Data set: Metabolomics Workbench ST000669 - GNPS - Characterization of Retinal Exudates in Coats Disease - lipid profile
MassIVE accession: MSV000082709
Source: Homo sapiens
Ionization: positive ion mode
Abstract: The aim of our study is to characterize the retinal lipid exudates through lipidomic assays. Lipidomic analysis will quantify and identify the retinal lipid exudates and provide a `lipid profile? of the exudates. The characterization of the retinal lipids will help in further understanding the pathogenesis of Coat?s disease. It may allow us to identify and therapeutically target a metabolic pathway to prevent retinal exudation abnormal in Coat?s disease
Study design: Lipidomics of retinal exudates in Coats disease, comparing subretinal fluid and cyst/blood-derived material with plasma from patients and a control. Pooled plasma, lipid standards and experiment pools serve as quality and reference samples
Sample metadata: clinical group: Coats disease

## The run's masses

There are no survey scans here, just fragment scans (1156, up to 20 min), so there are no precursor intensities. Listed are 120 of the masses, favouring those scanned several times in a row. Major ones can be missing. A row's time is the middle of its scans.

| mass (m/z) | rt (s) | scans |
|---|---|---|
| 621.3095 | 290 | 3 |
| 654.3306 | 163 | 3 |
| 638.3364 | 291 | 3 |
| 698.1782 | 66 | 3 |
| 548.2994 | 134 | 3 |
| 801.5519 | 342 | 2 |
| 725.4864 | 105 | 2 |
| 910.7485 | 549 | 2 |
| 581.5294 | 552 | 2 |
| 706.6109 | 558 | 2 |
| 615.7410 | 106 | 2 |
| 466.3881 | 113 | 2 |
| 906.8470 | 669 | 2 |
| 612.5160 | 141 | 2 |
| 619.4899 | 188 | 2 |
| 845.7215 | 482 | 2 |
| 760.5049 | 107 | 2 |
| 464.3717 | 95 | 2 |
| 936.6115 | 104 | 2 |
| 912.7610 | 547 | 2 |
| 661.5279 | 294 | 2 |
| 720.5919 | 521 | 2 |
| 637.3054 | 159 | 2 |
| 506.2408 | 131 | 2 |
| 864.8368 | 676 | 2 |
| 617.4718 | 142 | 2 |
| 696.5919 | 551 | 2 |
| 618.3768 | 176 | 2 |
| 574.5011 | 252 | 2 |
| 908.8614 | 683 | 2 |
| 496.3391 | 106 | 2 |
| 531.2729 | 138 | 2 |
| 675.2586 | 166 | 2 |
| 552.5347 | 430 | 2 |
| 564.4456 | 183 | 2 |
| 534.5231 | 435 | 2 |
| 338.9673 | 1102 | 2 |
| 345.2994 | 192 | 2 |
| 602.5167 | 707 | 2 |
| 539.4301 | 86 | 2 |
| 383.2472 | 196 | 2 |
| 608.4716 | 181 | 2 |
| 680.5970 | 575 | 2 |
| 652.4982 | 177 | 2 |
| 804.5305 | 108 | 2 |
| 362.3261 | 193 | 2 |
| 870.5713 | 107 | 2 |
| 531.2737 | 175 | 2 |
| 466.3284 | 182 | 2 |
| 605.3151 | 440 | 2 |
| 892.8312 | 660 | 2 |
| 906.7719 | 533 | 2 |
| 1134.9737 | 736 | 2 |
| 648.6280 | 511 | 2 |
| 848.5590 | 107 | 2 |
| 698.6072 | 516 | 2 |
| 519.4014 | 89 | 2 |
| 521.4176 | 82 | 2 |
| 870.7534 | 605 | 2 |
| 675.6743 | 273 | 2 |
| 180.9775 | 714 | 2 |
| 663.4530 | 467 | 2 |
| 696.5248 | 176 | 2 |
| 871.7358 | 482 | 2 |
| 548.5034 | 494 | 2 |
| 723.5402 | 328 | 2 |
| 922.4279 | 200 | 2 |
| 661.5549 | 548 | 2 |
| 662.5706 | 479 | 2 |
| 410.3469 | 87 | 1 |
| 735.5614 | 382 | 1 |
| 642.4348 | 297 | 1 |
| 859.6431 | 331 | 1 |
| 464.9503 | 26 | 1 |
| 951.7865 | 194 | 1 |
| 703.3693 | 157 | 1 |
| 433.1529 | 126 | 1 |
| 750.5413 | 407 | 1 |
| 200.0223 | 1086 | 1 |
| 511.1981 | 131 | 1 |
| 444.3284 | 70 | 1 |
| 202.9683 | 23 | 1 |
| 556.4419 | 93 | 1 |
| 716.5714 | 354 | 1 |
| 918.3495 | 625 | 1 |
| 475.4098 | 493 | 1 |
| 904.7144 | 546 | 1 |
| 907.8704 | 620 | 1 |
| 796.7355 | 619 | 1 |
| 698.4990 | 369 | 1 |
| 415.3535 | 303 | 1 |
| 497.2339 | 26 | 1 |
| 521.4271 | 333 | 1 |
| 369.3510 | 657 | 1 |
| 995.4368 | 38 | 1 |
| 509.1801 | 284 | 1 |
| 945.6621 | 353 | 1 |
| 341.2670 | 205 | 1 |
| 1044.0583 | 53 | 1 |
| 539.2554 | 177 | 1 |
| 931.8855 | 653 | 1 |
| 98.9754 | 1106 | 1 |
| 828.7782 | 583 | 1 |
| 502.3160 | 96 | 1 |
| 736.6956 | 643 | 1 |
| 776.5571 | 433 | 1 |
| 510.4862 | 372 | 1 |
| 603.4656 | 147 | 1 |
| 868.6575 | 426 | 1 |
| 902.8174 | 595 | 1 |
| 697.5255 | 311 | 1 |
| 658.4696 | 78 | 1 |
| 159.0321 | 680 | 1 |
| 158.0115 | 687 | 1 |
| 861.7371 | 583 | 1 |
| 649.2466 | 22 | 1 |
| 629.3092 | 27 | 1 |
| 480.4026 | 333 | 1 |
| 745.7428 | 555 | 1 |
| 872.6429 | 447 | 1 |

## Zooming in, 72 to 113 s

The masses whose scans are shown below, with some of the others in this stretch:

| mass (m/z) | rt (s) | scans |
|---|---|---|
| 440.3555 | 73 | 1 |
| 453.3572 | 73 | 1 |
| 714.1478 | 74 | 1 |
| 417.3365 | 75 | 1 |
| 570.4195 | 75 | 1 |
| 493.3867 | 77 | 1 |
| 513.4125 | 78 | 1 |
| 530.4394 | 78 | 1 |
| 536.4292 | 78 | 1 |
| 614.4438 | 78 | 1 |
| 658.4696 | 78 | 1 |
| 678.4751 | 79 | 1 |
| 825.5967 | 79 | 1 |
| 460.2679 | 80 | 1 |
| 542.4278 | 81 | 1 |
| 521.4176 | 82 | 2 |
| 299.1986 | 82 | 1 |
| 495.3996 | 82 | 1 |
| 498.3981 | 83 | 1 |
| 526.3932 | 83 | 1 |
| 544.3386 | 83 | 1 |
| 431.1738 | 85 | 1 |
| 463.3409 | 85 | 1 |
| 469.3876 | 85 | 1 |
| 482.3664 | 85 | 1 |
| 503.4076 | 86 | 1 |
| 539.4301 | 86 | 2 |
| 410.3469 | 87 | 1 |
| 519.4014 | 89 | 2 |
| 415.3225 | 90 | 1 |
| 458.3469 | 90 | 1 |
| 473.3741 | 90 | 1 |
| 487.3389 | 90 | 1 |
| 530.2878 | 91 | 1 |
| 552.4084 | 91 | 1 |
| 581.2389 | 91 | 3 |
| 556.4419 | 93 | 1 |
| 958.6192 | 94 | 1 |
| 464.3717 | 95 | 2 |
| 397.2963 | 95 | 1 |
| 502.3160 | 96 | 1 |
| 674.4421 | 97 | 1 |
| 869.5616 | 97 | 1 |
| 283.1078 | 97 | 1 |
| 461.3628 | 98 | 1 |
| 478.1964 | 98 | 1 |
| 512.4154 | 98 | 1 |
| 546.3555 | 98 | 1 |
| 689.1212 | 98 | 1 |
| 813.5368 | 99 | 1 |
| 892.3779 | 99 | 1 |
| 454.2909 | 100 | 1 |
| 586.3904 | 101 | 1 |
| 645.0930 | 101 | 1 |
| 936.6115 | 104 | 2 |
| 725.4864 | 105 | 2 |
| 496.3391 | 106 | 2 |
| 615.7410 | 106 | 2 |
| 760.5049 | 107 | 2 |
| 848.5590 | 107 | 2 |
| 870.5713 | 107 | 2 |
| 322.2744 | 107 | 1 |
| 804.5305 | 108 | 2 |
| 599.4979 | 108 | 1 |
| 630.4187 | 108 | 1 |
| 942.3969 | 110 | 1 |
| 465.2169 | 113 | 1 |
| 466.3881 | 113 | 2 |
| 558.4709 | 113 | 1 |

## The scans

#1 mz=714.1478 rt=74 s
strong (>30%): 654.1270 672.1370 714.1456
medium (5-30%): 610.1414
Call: Neutral losses: C2H2O to 672.1370, C2H4O2 to 654.1270. Tentative formulas, best first: C27H33NNaO20+ 0.11. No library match.

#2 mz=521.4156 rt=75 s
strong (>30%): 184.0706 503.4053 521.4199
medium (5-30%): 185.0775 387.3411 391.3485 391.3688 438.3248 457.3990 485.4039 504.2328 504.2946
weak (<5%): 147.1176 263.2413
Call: Neutral losses: H2O to 503.4053, CH2O2 + H2O to 457.3990. Fragments with one fitting formula: 147.1176 C11H15+. Formula: undetermined. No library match.

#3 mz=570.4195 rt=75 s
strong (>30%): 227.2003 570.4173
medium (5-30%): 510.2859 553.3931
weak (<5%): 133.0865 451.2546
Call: [M+NH4]+ of C28H56O10; probably CCCCCCCCCCCC(=O)OCCOCCOCCOCCOCCOCCOCCOCCO or a near isomer. Confidence 0.73.
Fragment ions: m/z 570.4173 C28H60NO10+ (precursor); m/z 553.3931 C28H57O10+ (NH3 lost); m/z 227.2003 C14H27O2+; m/z 133.0865 C6H13O3+

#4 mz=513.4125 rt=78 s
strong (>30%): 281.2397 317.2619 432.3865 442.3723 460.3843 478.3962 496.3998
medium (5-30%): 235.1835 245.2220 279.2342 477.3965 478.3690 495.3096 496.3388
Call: Tentative composition C30H57O6+. This ion alone may not settle the call.

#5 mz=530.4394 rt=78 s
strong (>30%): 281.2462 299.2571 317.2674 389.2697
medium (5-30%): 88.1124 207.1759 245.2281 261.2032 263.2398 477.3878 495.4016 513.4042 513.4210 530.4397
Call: Likely formula C30H56O6 ([M+NH4]+, ion C30H60NO6+). Confidence 0.82.
Fragment ions: m/z 530.4397 C30H60NO6+ (precursor); m/z 495.4016 C30H55O5+ (H2O + NH3 lost); m/z 317.2674 C18H37O4+; m/z 299.2571 C18H35O3+; m/z 281.2462 C18H33O2+

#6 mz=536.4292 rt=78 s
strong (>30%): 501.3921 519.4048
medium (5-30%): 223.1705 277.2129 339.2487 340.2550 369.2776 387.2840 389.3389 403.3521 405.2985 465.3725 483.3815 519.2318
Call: Likely formula C32H54O5 ([M+NH4]+, ion C32H58NO5+). Confidence 0.76.
Fragment ions: m/z 519.4048 C32H55O5+ (NH3 lost); m/z 501.3921 C32H53O4+ (H2O + NH3 lost); m/z 483.3815 C32H51O3+ (2 H2O + NH3 lost); m/z 465.3725 C32H49O2+; m/z 405.2985 C25H41O4+ (C7H17NO lost); m/z 389.3389 C26H45O2+ (C6H13NO3 lost); m/z 223.1705 C14H23O2+

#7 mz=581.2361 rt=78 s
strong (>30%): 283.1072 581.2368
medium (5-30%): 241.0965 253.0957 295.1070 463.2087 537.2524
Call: Tentative composition C33H33N4O6+. Confidence 0.56.
Fragment ions: m/z 581.2368 C33H33N4O6+ (precursor); m/z 537.2524 C32H33N4O4+ (CO2 lost); m/z 295.1070 C17H15N2O3+; m/z 283.1072 C16H15N2O3+; m/z 253.0957 C15H13N2O2+; m/z 241.0965 C14H13N2O2+

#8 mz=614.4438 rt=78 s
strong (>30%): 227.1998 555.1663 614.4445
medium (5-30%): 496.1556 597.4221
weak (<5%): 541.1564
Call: Tentative composition C30H64NO11+. Confidence 0.90.
Fragment ions: m/z 614.4445 C30H64NO11+ (precursor); m/z 597.4221 C30H61O11+ (NH3 lost); m/z 227.1998 C14H27O2+

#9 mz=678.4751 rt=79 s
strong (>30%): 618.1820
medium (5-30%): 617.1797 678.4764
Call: Composition C35H68NO11+; not identified further. A better scan would help confirm this. Much of the strong signal is not assigned to this ion.

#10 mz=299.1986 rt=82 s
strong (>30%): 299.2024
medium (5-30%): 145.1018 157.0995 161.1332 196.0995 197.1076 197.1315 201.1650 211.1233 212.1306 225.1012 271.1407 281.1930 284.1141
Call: Tentative composition C20H27O2+. A better scan would help confirm this.

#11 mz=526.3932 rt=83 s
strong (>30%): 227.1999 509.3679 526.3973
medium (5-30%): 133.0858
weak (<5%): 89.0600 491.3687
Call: [M+NH4]+ of C26H52O9; probably CCCCCCCCCCCC(=O)OCCOCCOCCOCCOCCOCCOCCO or a near isomer. Confidence 0.72.
Fragment ions: m/z 526.3973 C26H56NO9+ (precursor); m/z 509.3679 C26H53O9+ (NH3 lost); m/z 227.1999 C14H27O2+; m/z 133.0858 C6H13O3+; m/z 89.0600 C4H9O2+

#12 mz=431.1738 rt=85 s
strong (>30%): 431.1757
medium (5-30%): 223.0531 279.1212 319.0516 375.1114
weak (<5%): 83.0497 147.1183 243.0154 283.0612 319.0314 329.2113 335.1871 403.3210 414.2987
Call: Neutral losses: C4H8 to 375.1114. Fragments with one fitting formula: 83.0497 C5H7O+. Tentative formulas, best first: C21H27N4O4S+ 0.15. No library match.

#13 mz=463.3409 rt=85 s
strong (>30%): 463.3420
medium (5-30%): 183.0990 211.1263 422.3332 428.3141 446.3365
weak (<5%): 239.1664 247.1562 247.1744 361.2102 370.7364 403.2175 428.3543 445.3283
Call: Tentative composition C28H47O5+.

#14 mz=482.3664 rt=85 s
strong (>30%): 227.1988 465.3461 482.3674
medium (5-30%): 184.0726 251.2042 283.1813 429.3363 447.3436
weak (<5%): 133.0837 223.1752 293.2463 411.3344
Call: Tentative composition C24H52NO8+. The call may need more than this one scan.

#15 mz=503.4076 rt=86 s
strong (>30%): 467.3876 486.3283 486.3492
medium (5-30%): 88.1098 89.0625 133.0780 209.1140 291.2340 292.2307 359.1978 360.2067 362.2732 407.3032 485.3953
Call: Tentative composition C32H55O4+.

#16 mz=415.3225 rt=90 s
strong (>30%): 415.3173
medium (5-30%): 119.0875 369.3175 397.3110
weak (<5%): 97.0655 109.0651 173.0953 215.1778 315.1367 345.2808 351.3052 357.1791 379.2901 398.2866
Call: Neutral losses: H2O to 397.3110, CH2O2 to 369.3175, CH2O2 + H2O to 351.3052. Fragments with one fitting formula: 109.0651 C7H9O+, 97.0655 C6H9O+. Formula: undetermined. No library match.

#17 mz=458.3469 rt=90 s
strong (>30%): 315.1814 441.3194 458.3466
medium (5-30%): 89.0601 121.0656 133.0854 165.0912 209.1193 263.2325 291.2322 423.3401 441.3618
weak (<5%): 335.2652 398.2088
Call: Tentative composition C25H48NO6+. Confidence 0.67.
Chance of each structure for C25H44O6 [M+NH4]+: 21% CCCCCCCCCc1ccc(OCCOCCOCCOCCOCCO)cc1; 15% CCCCCCC(C)(C)c1ccc(OCCOCCOCCOCCOCCO)cc1; 64% not listed
Fragment ions: m/z 458.3466 C25H48NO6+ (precursor); m/z 441.3194 C25H45O6+ (NH3 lost); m/z 315.1814 C16H27O6+ (C9H21N lost); m/z 165.0912 C10H13O2+; m/z 121.0656 C8H9O+

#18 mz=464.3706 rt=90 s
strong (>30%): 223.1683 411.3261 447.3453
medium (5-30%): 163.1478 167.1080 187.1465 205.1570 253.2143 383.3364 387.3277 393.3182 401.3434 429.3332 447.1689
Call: Neutral losses: NH3 to 447.3453, H2O + NH3 to 429.3332. Fragments with one fitting formula: 163.1478 C12H19+. Tentative formulas, best first: C28H50NO4+ 0.34. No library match.

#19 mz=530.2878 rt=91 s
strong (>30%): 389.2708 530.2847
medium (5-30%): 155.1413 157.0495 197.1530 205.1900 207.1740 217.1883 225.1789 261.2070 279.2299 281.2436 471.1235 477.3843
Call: Tentative composition C26H45NO8P+. Confidence 0.56.
Fragment ions: m/z 530.2847 C26H45NO8P+ (precursor); m/z 389.2708 C24H37O4+ (C2H8NO4P lost); m/z 279.2299 C18H31O2+; m/z 261.2070 C14H29O4+; m/z 207.1740 C14H23O+; m/z 197.1530 C12H21O2+; m/z 157.0495 C7H9O4+

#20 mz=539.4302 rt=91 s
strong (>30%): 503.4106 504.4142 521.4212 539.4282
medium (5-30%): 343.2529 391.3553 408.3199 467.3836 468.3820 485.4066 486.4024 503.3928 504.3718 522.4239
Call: Neutral losses: H2O to 521.4212, 2 H2O to 503.4106. Formula: undetermined. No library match.

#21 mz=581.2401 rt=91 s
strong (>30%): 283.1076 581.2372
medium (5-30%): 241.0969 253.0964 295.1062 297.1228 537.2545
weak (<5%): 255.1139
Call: Likely formula C33H32N4O6 ([M+H]+, ion C33H33N4O6+). Confidence 0.72.
Chance of each structure for C33H32N4O6 [M+H]+: 7% C#CC1=C(C)C(=O)NC1=Cc1[nH]c(C=C2N=C(C=C3NC(=O)C(C=C)=C3C)C(C)=C2CCC(=O)O)c(CCC(=O)O)c1C (in silico); 3% C=CC1=C(C)C(=Cc2[nH]c(C=C3NC(=O)C(C=CC(=O)O)=C3C)c(C)c2C=C)N=C1C=C1NC(=O)C(CCC(=O)O)=C1C (in silico); 90% not listed
Fragment ions: m/z 581.2372 C33H33N4O6+ (precursor); m/z 297.1228 C17H17N2O3+; m/z 295.1062 C17H15N2O3+; m/z 283.1076 C16H15N2O3+; m/z 255.1139 C15H15N2O2+; m/z 253.0964 C15H13N2O2+; m/z 241.0969 C14H13N2O2+

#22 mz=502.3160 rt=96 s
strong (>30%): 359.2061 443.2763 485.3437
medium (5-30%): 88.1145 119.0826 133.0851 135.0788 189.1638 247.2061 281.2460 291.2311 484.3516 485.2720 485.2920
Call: Neutral losses: NH3 to 485.2920. Formula: undetermined. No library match.

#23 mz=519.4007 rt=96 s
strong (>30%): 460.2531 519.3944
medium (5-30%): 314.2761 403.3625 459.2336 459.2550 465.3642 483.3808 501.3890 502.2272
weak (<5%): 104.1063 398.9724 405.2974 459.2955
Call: Neutral losses: H2O to 501.3890, 2 H2O to 483.3808. Fragments with one fitting formula: 104.1063 C5H14NO+. Formula: undetermined. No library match.

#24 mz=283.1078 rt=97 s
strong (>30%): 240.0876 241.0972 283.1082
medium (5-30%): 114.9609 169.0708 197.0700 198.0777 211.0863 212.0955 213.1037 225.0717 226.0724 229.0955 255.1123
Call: Composition C16H15N2O3+; not identified further. Confidence 0.94.
Fragment ions: m/z 283.1082 C16H15N2O3+ (precursor); m/z 255.1123 C15H15N2O2+ (CO lost); m/z 241.0972 C14H13N2O2+ (C2H2O lost); m/z 229.0955 C13H13N2O2+ (C3H2O lost); m/z 226.0724 C13H10N2O2+•; m/z 212.0955 C13H12N2O+•; m/z 211.0863 C13H11N2O+ (C3H4O2 lost); m/z 198.0777 C12H10N2O+•; m/z 197.0700 C12H9N2O+ (C4H6O2 lost)

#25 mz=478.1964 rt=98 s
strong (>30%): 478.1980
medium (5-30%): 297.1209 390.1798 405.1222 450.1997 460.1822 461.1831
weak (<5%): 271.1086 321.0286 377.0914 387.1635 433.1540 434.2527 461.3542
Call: Tentative composition C26H28N3O6+. Confidence 0.56.
Fragment ions: m/z 478.1980 C26H28N3O6+ (precursor); m/z 450.1997 C25H28N3O5+ (CO lost); m/z 433.1540 C25H23NO6+•; m/z 405.1222 C23H19NO6+•; m/z 390.1798 C23H24N3O3+ (C3H4O3 lost); m/z 377.0914 C21H15NO6+•; m/z 297.1209 C14H19NO6+•; m/z 271.1086 C15H15N2O3+

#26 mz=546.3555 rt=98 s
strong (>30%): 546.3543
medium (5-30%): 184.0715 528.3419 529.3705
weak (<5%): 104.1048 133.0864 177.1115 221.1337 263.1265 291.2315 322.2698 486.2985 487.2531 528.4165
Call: Composition C28H53NO7P+; not identified further.

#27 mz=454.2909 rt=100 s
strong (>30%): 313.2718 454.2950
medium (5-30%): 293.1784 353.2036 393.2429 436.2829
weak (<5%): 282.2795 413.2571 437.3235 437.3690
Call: [M+H]+ of LPE 16:0, C21H44NO7P (rule-based lipid annotation).
Fragment ions: m/z 454.2950 C21H45NO7P+ (precursor); m/z 436.2829 C21H43NO6P+ (H2O lost); m/z 313.2718 C19H37O3+ (C2H8NO4P lost); m/z 282.2795 C18H36NO+ (C3H9O6P lost)

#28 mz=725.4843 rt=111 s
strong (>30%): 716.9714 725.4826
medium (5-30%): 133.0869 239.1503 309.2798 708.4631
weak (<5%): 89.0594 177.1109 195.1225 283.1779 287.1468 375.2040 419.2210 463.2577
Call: Fragments with one fitting formula: 133.0869 C6H13O3+, 89.0594 C4H9O2+. Formula: undetermined. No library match.

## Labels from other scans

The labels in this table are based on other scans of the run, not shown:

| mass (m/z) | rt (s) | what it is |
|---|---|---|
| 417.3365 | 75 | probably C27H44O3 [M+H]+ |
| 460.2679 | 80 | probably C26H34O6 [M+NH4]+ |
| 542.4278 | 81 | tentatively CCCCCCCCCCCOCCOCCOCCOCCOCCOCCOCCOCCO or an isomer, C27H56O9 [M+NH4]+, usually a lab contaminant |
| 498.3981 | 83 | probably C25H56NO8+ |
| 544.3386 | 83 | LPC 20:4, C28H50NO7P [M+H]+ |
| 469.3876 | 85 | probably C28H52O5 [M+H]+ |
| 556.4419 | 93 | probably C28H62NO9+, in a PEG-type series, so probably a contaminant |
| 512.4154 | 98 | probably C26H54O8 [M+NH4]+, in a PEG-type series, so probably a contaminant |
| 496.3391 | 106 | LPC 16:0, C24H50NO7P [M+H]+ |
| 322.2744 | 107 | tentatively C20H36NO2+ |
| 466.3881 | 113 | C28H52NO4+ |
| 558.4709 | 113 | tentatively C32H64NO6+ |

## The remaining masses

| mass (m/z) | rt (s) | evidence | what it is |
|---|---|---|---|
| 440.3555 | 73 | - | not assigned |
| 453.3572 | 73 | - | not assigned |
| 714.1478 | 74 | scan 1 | not assigned |
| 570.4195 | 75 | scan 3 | likely CCCCCCCCCCCC(=O)OCCOCCOCCOCCOCCOCCOCCOCCO or an isomer, C28H56O10 [M+NH4]+, usually a lab contaminant |
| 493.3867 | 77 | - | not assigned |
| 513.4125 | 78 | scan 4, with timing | probably [M+H]+ of the molecule that gives 530.4394 (C30H56O6) |
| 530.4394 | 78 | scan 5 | probably C30H56O6 [M+NH4]+ |
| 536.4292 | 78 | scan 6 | probably C32H54O5 [M+NH4]+ |
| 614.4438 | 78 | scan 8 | tentatively C30H64NO11+, in a PEG-type series, so probably a contaminant |
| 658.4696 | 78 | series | probably a PEG-type polymer or detergent, one of a series with steps of C2H4O |
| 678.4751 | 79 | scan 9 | probably C35H68NO11+ (the spectrum may be mixed) |
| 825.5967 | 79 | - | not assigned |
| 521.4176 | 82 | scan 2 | not assigned |
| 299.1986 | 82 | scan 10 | tentatively C20H27O2+ |
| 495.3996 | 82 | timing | probably [M+H-H2O]+ of the molecule that gives 530.4394 (C30H56O6) |
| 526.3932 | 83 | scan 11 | likely CCCCCCCCCCCC(=O)OCCOCCOCCOCCOCCOCCOCCO or an isomer, C26H52O9 [M+NH4]+, usually a lab contaminant |
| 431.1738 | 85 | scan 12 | not assigned |
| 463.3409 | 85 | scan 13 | tentatively C28H47O5+ |
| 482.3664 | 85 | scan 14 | tentatively C24H52NO8+, in a PEG-type series, so probably a contaminant |
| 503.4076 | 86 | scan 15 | tentatively C32H55O4+ |
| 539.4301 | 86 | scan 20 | not assigned |
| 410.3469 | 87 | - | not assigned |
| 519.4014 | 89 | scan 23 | not assigned |
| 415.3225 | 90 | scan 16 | not assigned |
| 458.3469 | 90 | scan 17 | tentatively C25H48NO6+ |
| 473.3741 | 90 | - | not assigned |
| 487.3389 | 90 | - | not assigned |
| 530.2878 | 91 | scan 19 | tentatively C26H45NO8P+ |
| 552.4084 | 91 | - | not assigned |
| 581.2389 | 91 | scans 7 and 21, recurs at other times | probably C33H32N4O6 [M+H]+ (perhaps background, or a peak's tail) |
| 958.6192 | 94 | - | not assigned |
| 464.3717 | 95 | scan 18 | not assigned |
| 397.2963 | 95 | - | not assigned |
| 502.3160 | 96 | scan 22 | not assigned |
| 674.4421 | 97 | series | probably a PEG-type polymer or detergent, one of a series with steps of C2H4O |
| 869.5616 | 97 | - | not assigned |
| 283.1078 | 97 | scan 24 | C16H15N2O3+ |
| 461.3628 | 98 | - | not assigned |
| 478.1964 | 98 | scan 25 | tentatively C26H28N3O6+ |
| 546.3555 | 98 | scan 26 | probably C28H53NO7P+ |
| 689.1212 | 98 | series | probably a PEG-type polymer or detergent, one of a series with steps of C2H4O |
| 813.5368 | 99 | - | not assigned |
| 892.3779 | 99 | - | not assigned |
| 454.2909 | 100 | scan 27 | LPE 16:0, C21H44NO7P [M+H]+ |
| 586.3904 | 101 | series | probably a PEG-type polymer or detergent, one of a series with steps of C2H4O |
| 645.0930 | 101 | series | probably a PEG-type polymer or detergent, one of a series with steps of C2H4O |
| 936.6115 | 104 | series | probably a PEG-type polymer or detergent, one of a series with steps of C2H4O |
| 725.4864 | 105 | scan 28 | not assigned |
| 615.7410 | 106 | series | probably a PEG-type polymer or detergent, one of a series with steps of C2H4O |
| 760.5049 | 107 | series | probably a PEG-type polymer or detergent, one of a series with steps of C2H4O |
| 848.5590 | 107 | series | probably a PEG-type polymer or detergent, one of a series with steps of C2H4O |
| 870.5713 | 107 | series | probably a PEG-type polymer or detergent, one of a series with steps of C2H4O |
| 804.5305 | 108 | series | probably a PEG-type polymer or detergent, one of a series with steps of C2H4O |
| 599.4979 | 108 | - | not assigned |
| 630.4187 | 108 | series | probably a PEG-type polymer or detergent, one of a series with steps of C2H4O |
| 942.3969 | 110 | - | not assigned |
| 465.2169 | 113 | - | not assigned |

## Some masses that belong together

- At 78 s, 3 masses probably come from one molecule, C30H56O6: 530.4394 [M+NH4]+, 513.4125 [M+H]+ and 495.3996 [M+H-H2O]+.